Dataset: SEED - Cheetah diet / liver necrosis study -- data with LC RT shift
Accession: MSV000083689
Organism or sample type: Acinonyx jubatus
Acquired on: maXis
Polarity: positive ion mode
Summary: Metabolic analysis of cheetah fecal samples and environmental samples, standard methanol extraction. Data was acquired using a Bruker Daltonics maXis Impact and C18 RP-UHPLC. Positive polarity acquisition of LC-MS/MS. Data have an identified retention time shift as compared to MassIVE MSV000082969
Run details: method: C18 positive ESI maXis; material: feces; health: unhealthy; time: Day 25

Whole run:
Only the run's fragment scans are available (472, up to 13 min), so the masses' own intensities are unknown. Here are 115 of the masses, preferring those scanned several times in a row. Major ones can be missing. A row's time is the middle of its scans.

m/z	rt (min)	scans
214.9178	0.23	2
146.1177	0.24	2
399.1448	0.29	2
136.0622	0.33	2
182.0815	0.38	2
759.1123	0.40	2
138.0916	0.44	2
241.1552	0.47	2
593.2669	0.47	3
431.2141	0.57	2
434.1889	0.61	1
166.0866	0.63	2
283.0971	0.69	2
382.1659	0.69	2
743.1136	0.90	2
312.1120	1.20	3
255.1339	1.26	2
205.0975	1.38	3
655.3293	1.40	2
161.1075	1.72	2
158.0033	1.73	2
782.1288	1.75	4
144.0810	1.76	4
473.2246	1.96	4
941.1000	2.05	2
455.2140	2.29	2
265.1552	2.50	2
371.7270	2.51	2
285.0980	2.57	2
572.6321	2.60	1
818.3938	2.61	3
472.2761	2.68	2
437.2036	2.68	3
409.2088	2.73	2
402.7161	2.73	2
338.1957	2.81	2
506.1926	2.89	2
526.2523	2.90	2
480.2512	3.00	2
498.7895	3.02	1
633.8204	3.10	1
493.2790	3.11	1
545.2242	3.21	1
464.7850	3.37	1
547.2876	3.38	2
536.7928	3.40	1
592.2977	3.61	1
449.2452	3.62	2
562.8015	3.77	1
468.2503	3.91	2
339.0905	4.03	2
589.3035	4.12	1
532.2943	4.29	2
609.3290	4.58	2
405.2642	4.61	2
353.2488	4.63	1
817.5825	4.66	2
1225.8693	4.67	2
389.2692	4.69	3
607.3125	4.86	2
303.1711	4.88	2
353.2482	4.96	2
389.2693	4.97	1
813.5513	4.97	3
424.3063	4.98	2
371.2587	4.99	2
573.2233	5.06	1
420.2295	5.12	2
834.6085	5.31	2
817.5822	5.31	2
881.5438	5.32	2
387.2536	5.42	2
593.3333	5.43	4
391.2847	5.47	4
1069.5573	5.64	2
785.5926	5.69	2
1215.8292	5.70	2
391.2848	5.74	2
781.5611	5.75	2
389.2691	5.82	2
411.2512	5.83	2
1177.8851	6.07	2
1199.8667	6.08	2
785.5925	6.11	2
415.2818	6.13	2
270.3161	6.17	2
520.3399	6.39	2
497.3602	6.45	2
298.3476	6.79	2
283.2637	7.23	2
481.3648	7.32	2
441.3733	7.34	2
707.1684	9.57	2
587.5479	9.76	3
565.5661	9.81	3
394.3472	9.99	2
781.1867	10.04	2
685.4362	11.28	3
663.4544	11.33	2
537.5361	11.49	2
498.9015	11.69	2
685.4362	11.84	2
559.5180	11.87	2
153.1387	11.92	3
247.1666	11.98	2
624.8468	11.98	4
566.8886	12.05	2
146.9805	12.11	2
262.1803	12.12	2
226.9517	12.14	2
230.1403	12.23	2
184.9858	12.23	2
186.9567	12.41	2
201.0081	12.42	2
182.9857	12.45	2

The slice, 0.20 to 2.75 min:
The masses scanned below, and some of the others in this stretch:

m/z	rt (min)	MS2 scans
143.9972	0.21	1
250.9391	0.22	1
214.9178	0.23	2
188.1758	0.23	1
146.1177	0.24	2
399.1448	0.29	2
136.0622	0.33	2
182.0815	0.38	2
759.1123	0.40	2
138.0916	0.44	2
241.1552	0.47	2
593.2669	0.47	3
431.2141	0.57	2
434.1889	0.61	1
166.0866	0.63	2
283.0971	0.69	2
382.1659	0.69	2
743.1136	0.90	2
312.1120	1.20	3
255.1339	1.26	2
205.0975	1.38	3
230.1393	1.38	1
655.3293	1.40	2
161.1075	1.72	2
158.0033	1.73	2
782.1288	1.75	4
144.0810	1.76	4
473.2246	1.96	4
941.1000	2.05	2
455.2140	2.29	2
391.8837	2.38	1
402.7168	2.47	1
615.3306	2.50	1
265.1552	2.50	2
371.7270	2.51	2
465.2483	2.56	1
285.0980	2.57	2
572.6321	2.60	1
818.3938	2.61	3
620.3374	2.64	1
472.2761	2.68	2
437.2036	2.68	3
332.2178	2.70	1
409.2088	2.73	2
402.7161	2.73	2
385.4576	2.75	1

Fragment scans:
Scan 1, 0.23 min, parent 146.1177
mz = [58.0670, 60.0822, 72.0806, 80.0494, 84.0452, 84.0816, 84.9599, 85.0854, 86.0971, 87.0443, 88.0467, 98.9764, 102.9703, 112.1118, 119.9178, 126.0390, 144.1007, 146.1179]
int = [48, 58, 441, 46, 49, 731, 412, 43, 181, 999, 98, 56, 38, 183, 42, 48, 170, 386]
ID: Composition C7H16NO2+; not identified further. Estimated probability 1.00.
Peak assignments:
- 146.1179 C7H16NO2+ precursor
- 87.0443 C4H7O2+ loss of C3H9N
- 86.0971 C5H12N+ loss of C2H4O2
- 84.0816 C5H10N+ loss of C2H6O2
- 84.0452 C4H6NO+
- 80.0494 C5H6N+
- 72.0806 C4H10N+ loss of C3H6O2

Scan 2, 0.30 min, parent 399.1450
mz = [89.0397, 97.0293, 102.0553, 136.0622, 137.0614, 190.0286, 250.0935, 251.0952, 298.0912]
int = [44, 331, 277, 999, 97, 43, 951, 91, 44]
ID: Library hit: S-adenosyl-L-methionine; C15H22N6O5S; [M+H]+; C[S+](CCC(N)C(=O)[O-])CC1OC(n2cnc3c(N)ncnc32)C(O)C1O. (Nucleosides, nucleotides, and analogues / 5-deoxyribonucleosides).
Peak assignments:
- 250.0935 C10H12N5O3+ (*CC1OC(n2cnc3c(N)ncnc32)C(O)C1O)
- 136.0622 C5H6N5+ protonated adenine
- 102.0553 C4H8NO2+
- 97.0293 C5H5O2+

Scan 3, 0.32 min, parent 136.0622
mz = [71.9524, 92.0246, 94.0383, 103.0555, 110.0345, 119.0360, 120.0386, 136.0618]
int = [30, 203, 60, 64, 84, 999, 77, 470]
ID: Composition C5H6N5+; not identified further. Estimated probability 1.00. Likely class: Imidazopyrimidines. May be an in-source fragment.
Peak assignments:
- 136.0618 C5H6N5+ precursor
- 119.0360 C5H3N4+ loss of NH3
- 92.0246 C4H2N3+ loss of CH4N2

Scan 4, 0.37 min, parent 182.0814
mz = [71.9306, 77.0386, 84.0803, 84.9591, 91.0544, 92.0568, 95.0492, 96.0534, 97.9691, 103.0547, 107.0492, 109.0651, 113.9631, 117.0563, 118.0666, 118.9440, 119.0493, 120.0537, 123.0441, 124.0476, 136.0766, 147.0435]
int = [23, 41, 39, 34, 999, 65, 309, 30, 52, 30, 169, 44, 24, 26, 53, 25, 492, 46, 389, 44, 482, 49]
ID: Neutral formula C9H11NO3 ([M+H]+); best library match Tyrosine, SMILES c1cc(O)ccc1CC(N)C(=O)O. Class: Organic acids and derivatives > Carboxylic acids and derivatives.
Peak assignments:
- 147.0435 C9H7O2+ loss of H2O + NH3
- 136.0766 C8H10NO+ tyrosine immonium
- 123.0441 C7H7O2+ loss of C2H5NO
- 119.0493 C8H7O+ loss of CH5NO2
- 109.0651 C7H9O+ (*Cc1ccc(O)cc1)
- 107.0492 C7H7O+ hydroxybenzyl
- 103.0547 C8H7+ loss of CH5NO3
- 95.0492 C6H7O+ (*c1ccc(O)cc1)
- 91.0544 C7H7+ benzyl/tropylium
- 77.0386 C6H5+ phenyl

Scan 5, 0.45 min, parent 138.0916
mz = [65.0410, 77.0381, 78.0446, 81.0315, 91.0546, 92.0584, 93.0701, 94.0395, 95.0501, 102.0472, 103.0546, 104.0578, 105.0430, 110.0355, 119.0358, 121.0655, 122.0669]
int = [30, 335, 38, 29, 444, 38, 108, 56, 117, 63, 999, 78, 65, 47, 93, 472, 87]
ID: C8H11NO, [M+H]+: Tyramine or an isomer (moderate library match). NCCc1ccc(O)cc1. Belongs to Benzene and substituted derivatives.
Peak assignments:
- 121.0655 C8H9O+ loss of NH3
- 103.0546 C8H7+ loss of H2O + NH3
- 95.0501 C6H7O+ loss of C2H5N
- 93.0701 C7H9+ loss of CH3NO
- 91.0546 C7H7+ loss of CH5NO
- 77.0381 C6H5+ loss of C2H7NO

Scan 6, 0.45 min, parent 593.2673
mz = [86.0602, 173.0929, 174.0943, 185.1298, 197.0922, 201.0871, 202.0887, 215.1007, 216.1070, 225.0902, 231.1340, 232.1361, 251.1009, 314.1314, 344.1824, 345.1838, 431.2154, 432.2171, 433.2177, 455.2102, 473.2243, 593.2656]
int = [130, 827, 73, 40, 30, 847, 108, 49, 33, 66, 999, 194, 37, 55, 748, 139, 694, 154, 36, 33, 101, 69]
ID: Ion C24H41N4O13+, likely [M+H]+ of C24H40N4O13; structure open. Estimated probability 0.93. Likely class: Carboxylic acids and derivatives.
Candidates for C24H40N4O13 [M+H]+, with the chance of each:
- CC(C)C(NC(=O)C1CC(O)CN1C(=O)C1CC(O)CN1C(=O)C(N)COC1OC(CO)C(O)C(O)C1O)C(=O)O (in silico) (14%)
- none of these (86%)
Peak assignments:
- 593.2656 C24H41N4O13+ precursor
- 431.2154 C18H31N4O8+
- 344.1824 C15H26N3O6+
- 231.1340 C10H19N2O4+
- 201.0871 C8H13N2O4+
- 173.0929 C7H13N2O3+
- 86.0602 C4H8NO+

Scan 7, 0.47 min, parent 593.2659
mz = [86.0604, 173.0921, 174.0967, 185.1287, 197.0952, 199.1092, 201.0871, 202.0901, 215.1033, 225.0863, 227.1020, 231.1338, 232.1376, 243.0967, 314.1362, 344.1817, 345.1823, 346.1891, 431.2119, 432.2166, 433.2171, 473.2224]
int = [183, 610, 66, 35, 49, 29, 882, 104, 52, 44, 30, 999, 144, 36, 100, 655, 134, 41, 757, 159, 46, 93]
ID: Ion C24H41N4O13+, likely [M+H]+ of C24H40N4O13; structure open. Estimated probability 0.93. Likely class: Carboxylic acids and derivatives.
Candidates for C24H40N4O13 [M+H]+, with the chance of each:
- CC(C)C(NC(=O)C1CC(O)CN1C(=O)C1CC(O)CN1C(=O)C(N)COC1OC(CO)C(O)C(O)C1O)C(=O)O (in silico) (14%)
- none of these (86%)
Peak assignments:
- 344.1817 C15H26N3O6+
- 314.1362 C13H20N3O6+
- 231.1338 C10H19N2O4+
- 215.1033 C9H15N2O4+
- 201.0871 C8H13N2O4+
- 173.0921 C7H13N2O3+
- 86.0604 C4H8NO+

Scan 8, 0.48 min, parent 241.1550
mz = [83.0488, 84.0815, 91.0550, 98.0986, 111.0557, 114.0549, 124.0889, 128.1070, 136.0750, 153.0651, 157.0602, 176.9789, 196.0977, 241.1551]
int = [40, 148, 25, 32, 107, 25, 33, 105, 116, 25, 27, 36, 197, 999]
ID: Composition C12H21N2O3+; not identified further. Estimated probability 0.99.
Peak assignments:
- 241.1551 C12H21N2O3+ precursor
- 196.0977 C10H14NO3+ loss of C2H7N
- 157.0602 C6H9N2O3+ loss of C6H12
- 136.0750 C8H10NO+
- 128.1070 C7H14NO+
- 114.0549 C5H8NO2+
- 111.0557 C5H7N2O+
- 91.0550 C7H7+
- 84.0815 C5H10N+
- 83.0488 C5H7O+

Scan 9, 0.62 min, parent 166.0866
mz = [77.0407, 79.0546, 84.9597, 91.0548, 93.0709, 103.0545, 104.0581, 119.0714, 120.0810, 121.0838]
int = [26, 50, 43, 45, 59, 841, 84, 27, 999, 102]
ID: Phenylalanine, C9H11NO2, [M+H]+, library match (level 2). SMILES NC(Cc1ccccc1)C(=O)O. Class: Organic acids and derivatives / Carboxylic acids and derivatives.
Peak assignments:
- 120.0810 C8H10N+ phenylalanine immonium
- 103.0545 C8H7+ loss of CH5NO2
- 93.0709 C7H9+ (*Cc1ccccc1)
- 91.0548 C7H7+ benzyl/tropylium
- 79.0546 C6H7+ (*c1ccccc1)

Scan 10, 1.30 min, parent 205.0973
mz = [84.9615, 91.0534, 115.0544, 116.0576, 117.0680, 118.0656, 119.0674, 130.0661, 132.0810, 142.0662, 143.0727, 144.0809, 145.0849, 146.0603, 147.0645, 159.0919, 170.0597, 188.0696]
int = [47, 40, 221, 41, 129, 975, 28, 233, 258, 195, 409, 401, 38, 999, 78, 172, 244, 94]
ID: [M+H]+ of Tryptophan (C11H12N2O2); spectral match. NC(Cc1c[nH]c2ccccc12)C(=O)O. Compound class: Organoheterocyclic compounds > Indoles and derivatives.
Peak assignments:
- 170.0597 C11H8NO+ loss of H2O + NH3
- 159.0919 C10H11N2+ tryptophan immonium
- 146.0603 C9H8NO+ loss of C2H5NO
- 144.0809 C10H10N+ loss of CH3NO2
- 143.0727 C10H9N+•
- 142.0662 C10H8N+ loss of CH5NO2
- 132.0810 C9H10N+ (*Cc1c[nH]c2ccccc12)
- 130.0661 C9H8N+ indolylmethyl (quinolinium)
- 118.0656 C8H8N+ (*c1c[nH]c2ccccc12)
- 115.0544 C9H7+ loss of C2H6N2O2

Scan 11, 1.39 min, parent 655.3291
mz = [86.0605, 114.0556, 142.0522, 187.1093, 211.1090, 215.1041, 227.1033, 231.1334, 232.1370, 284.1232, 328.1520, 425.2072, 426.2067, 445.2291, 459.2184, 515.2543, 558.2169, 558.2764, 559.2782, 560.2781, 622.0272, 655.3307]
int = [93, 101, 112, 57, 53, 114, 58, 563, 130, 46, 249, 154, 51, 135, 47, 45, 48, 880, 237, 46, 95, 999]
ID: Ion C29H47N6O11+, likely [M+H]+ of C29H46N6O11; structure open. Estimated probability 0.95. Likely class: Carboxylic acids and derivatives.
Candidates for C29H46N6O11 [M+H]+, with the chance of each:
- CC(C)C(NC(=O)C1CC(O)CN1C(=O)C(NC(=O)C1CC(O)CN1C(=O)C1CC(O)CN1C(=O)C1CCCN1)C(C)O)C(=O)O (in silico) (16%)
- none of these (84%)
Peak assignments:
- 655.3307 C29H47N6O11+ precursor
- 558.2764 C24H40N5O10+ loss of C5H7NO
- 445.2291 C19H33N4O8+
- 227.1033 C10H15N2O4+
- 215.1041 C10H11N6+
- 211.1090 C10H15N2O3+
- 142.0522 C9H6N2+•
- 114.0556 C5H8NO2+
- 86.0605 C4H8NO+

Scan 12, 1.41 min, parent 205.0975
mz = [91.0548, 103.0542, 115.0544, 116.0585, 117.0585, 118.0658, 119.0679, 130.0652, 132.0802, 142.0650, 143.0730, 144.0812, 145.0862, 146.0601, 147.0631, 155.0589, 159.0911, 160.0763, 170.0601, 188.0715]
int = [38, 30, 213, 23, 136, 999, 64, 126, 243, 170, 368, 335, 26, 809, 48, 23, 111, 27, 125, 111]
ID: Level 2: Tryptophan | C11H12N2O2 | [M+H]+ | NC(Cc1c[nH]c2ccccc12)C(=O)O. Compound class: Organoheterocyclic compounds / Indoles and derivatives.
Peak assignments:
- 188.0715 C11H10NO2+ loss of NH3
- 170.0601 C11H8NO+ loss of H2O + NH3
- 159.0911 C10H11N2+ tryptophan immonium
- 146.0601 C9H8NO+ loss of C2H5NO
- 144.0812 C10H10N+ loss of CH3NO2
- 143.0730 C10H9N+•
- 142.0650 C10H8N+ loss of CH5NO2
- 132.0802 C9H10N+ (*Cc1c[nH]c2ccccc12)
- 130.0652 C9H8N+ indolylmethyl (quinolinium)
- 118.0658 C8H8N+ (*c1c[nH]c2ccccc12)
- 117.0585 C8H7N+•
- 115.0544 C9H7+ loss of C2H6N2O2
- 91.0548 C7H7+

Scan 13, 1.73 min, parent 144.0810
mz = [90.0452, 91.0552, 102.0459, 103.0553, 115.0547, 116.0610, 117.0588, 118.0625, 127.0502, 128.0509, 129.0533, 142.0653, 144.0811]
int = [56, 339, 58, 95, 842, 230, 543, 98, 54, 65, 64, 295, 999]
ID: Composition C10H10N+; not identified further. Estimated probability 1.00. Likely class: Indoles and derivatives.
Peak assignments:
- 144.0811 C10H10N+ precursor
- 115.0547 C9H7+ loss of CH3N
- 103.0553 C8H7+ loss of C2H3N
- 91.0552 C7H7+ loss of C3H3N

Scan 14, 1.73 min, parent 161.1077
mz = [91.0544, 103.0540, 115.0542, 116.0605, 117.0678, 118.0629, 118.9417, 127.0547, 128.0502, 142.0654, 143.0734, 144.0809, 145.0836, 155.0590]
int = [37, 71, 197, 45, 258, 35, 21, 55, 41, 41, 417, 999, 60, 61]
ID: Likely Tryptamine, NCCc1c[nH]c2ccccc12 (C10H12N2, [M+H]+). Estimated probability 0.83. Likely class: Indoles and derivatives.
Candidates for C10H12N2 [M+H]+, with the chance of each:
- Tryptamine, NCCc1c[nH]c2ccccc12 (83%)
- none of these (17%)
Peak assignments:
- 144.0809 C10H10N+ loss of NH3
- 143.0734 C10H9N+•
- 115.0542 C9H7+ loss of CH6N2
- 103.0540 C8H7+ loss of C2H6N2

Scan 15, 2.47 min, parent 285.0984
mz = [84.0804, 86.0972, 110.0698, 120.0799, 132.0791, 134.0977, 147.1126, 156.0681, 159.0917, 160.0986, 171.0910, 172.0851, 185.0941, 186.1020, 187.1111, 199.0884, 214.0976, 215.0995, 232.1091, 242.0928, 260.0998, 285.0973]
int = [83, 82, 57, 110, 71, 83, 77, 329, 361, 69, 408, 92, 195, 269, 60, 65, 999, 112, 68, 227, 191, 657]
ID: Precursor loses HNCO to 242.0928. Small ions: 159.0917 C10H11N2+, 147.1126 C6H15N2O2+, 84.0804 C5H10N+.

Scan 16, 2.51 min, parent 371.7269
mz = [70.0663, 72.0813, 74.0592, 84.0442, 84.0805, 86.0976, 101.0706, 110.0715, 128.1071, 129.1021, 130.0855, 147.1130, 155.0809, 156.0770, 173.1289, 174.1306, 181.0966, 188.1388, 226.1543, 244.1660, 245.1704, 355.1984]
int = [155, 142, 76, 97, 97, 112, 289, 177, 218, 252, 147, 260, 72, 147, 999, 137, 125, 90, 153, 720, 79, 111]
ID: Small ions: 156.0770 C6H10N3O2+, 147.1130 C6H15N2O2+, 128.1071 C7H14NO+, 110.0715 C5H8N3+, 101.0706 C4H9N2O+, 84.0805 C5H10N+, 84.0442 C4H6NO+, 72.0813 C4H10N+.

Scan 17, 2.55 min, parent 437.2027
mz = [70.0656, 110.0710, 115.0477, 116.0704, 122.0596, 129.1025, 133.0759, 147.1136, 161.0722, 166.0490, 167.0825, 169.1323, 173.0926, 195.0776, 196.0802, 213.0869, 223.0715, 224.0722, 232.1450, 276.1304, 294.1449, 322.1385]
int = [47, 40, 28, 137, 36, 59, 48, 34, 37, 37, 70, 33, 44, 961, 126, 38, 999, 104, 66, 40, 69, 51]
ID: Ion formula probably C20H29N4O7+. Estimated probability 0.58.
Peak assignments:
- 294.1449 C14H20N3O4+
- 232.1450 C13H18N3O+
- 223.0715 C10H11N2O4+
- 195.0776 C9H11N2O3+
- 173.0926 C7H13N2O3+
- 167.0825 C8H11N2O2+
- 133.0759 C8H9N2+
- 129.1025 C6H13N2O+
- 116.0704 C5H10NO2+
- 110.0710 C5H8N3+
- 70.0656 C4H8N+

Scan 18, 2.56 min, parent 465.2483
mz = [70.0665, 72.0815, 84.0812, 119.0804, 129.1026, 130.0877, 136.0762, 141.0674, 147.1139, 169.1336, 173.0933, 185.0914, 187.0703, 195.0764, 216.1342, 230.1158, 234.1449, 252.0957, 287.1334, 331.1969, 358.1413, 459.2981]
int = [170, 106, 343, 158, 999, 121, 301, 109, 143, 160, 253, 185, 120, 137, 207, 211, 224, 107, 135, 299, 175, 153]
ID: Small ions: 136.0762 C8H10NO+, 129.1026 C6H13N2O+, 84.0812 C5H10N+, 72.0815 C4H10N+.

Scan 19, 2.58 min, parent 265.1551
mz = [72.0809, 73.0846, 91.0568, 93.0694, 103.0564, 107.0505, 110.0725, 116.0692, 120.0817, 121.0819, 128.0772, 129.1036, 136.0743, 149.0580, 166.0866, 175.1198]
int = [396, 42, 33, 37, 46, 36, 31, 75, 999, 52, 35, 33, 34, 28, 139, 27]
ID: Ion C14H21N2O3+, likely [M+H]+ of C14H20N2O3; structure open. Estimated probability 0.98. Likely class: Carboxylic acids and derivatives.
Candidates for C14H20N2O3 [M+H]+, with the chance of each:
- Valylphenylalanine, CC(C)C(N)C(=O)NC(Cc1ccccc1)C(=O)O (10%)
- none of these (90%)
Peak assignments:
- 166.0866 C9H12NO2+ loss of C5H9NO
- 120.0817 C8H10N+
- 72.0809 C4H10N+

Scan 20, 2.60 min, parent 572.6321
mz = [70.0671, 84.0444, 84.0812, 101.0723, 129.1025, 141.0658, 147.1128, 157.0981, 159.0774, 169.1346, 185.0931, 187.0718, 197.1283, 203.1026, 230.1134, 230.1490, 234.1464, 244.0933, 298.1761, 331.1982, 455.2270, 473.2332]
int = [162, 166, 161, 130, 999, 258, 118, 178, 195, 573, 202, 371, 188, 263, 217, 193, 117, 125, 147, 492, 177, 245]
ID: Small ions: 147.1128 C6H15N2O2+, 141.0658 C6H9N2O2+, 129.1025 C6H13N2O+, 84.0812 C5H10N+, 84.0444 C4H6NO+.

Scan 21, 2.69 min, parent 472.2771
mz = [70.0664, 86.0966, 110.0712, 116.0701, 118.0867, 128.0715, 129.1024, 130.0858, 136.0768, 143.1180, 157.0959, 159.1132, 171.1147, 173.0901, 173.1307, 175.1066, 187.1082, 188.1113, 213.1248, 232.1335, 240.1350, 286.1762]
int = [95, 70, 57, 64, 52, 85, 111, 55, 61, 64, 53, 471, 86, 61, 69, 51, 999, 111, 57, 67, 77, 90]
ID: Ion formula probably C21H38N5O7+. Estimated probability 0.53.
Peak assignments:
- 286.1762 C13H24N3O4+
- 240.1350 C11H18N3O3+
- 232.1335 C14H18NO2+
- 213.1248 C10H17N2O3+
- 187.1082 C8H15N2O3+
- 159.1132 C7H15N2O2+
- 143.1180 C7H15N2O+
- 136.0768 C8H10NO+
- 130.0858 C6H12NO2+
- 129.1024 C6H13N2O+
- 128.0715 C6H10NO2+
- 118.0867 C5H12NO2+
- 116.0701 C5H10NO2+
- 110.0712 C5H8N3+
- 86.0966 C5H12N+

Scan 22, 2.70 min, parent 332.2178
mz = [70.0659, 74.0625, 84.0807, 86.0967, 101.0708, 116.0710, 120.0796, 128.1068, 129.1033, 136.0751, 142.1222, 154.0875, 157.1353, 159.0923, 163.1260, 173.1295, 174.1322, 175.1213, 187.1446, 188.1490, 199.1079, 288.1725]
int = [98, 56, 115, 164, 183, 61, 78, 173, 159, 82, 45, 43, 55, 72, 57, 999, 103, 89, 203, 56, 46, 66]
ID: Ion C15H30N3O5+, likely [M+H]+ of C15H29N3O5; structure open. Estimated probability 0.96.
Candidates for C15H29N3O5 [M+H]+, with the chance of each:
- Thr-Val-Ile, CCC(C)C(NC(=O)C(NC(=O)C(N)C(C)O)C(C)C)C(=O)O (19%)
- Thr-Val-Leu, CC(C)CC(NC(=O)C(NC(=O)C(N)C(C)O)C(C)C)C(=O)O (17%)
- none of these (64%)
Peak assignments:
- 199.1079 C9H15N2O3+
- 187.1446 C9H19N2O2+
- 173.1295 C8H17N2O2+
- 159.0923 C10H11N2+
- 154.0875 C8H12NO2+
- 142.1222 C8H16NO+
- 136.0751 C8H10NO+
- 129.1033 C6H13N2O+
- 128.1068 C7H14NO+
- 116.0710 C5H10NO2+
- 101.0708 C4H9N2O+
- 86.0967 C5H12N+
- 84.0807 C5H10N+
- 70.0659 C4H8N+

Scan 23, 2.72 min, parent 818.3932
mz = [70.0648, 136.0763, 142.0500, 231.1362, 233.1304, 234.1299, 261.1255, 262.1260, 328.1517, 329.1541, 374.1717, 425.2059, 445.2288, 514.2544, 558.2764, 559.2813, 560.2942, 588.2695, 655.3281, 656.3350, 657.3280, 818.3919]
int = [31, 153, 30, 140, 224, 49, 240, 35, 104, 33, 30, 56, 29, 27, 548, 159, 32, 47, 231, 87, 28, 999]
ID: Ion formula probably C38H56N7O13+. Estimated probability 0.64.
Peak assignments:
- 818.3919 C38H56N7O13+ precursor
- 656.3350 C36H44N6O6+•
- 261.1255 C17H15N3+•
- 231.1362 C11H15N6+
- 142.0500 C6H8NO3+
- 136.0763 C8H10NO+
- 70.0648 C4H8N+

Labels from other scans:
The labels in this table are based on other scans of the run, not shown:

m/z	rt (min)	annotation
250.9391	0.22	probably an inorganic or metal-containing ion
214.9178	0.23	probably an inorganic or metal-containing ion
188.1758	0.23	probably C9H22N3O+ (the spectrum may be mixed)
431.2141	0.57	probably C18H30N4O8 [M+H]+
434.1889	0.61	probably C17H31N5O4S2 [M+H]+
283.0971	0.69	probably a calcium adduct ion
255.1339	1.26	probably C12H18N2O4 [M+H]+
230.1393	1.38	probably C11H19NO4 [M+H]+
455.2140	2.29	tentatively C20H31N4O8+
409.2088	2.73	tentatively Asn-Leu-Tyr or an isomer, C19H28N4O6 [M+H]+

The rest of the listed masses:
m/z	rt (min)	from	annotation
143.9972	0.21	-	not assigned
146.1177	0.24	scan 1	C7H16NO2+
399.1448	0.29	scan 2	putatively S-adenosyl-L-methionine, C15H22N6O5S [M+H]+
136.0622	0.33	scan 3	C5H6N5+
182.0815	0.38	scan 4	putatively Tyrosine, C9H11NO3 [M+H]+
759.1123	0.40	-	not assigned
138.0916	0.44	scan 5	tentatively Tyramine or an isomer, C8H11NO [M+H]+
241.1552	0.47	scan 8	C12H21N2O3+
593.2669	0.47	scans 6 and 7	probably C24H40N4O13 [M+H]+
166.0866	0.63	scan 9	putatively Phenylalanine, C9H11NO2 [M+H]+
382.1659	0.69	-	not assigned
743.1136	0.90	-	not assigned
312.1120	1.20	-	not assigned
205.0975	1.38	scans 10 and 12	putatively Tryptophan, C11H12N2O2 [M+H]+
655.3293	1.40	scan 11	probably C29H46N6O11 [M+H]+
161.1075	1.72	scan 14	likely Tryptamine, C10H12N2 [M+H]+
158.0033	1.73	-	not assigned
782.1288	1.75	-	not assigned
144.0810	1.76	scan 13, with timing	probably [M+H-NH3]+ of the molecule that gives 161.1075 (likely Tryptamine)
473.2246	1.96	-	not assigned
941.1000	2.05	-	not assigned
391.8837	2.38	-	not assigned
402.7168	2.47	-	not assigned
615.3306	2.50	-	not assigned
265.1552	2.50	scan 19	probably C14H20N2O3 [M+H]+
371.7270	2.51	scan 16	not assigned
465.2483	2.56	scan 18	not assigned
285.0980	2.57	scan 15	not assigned
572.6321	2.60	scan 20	not assigned
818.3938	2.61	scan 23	tentatively C38H56N7O13+
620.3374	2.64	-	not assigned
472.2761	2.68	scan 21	tentatively C21H38N5O7+
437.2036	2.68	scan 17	tentatively C20H29N4O7+
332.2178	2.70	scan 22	probably C15H29N3O5 [M+H]+
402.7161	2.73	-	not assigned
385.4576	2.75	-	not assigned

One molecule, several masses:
- At 1.72 min, 2 masses probably come from one molecule, likely Tryptamine (C10H12N2): 161.1075 [M+H]+ and 144.0810 [M+H-NH3]+.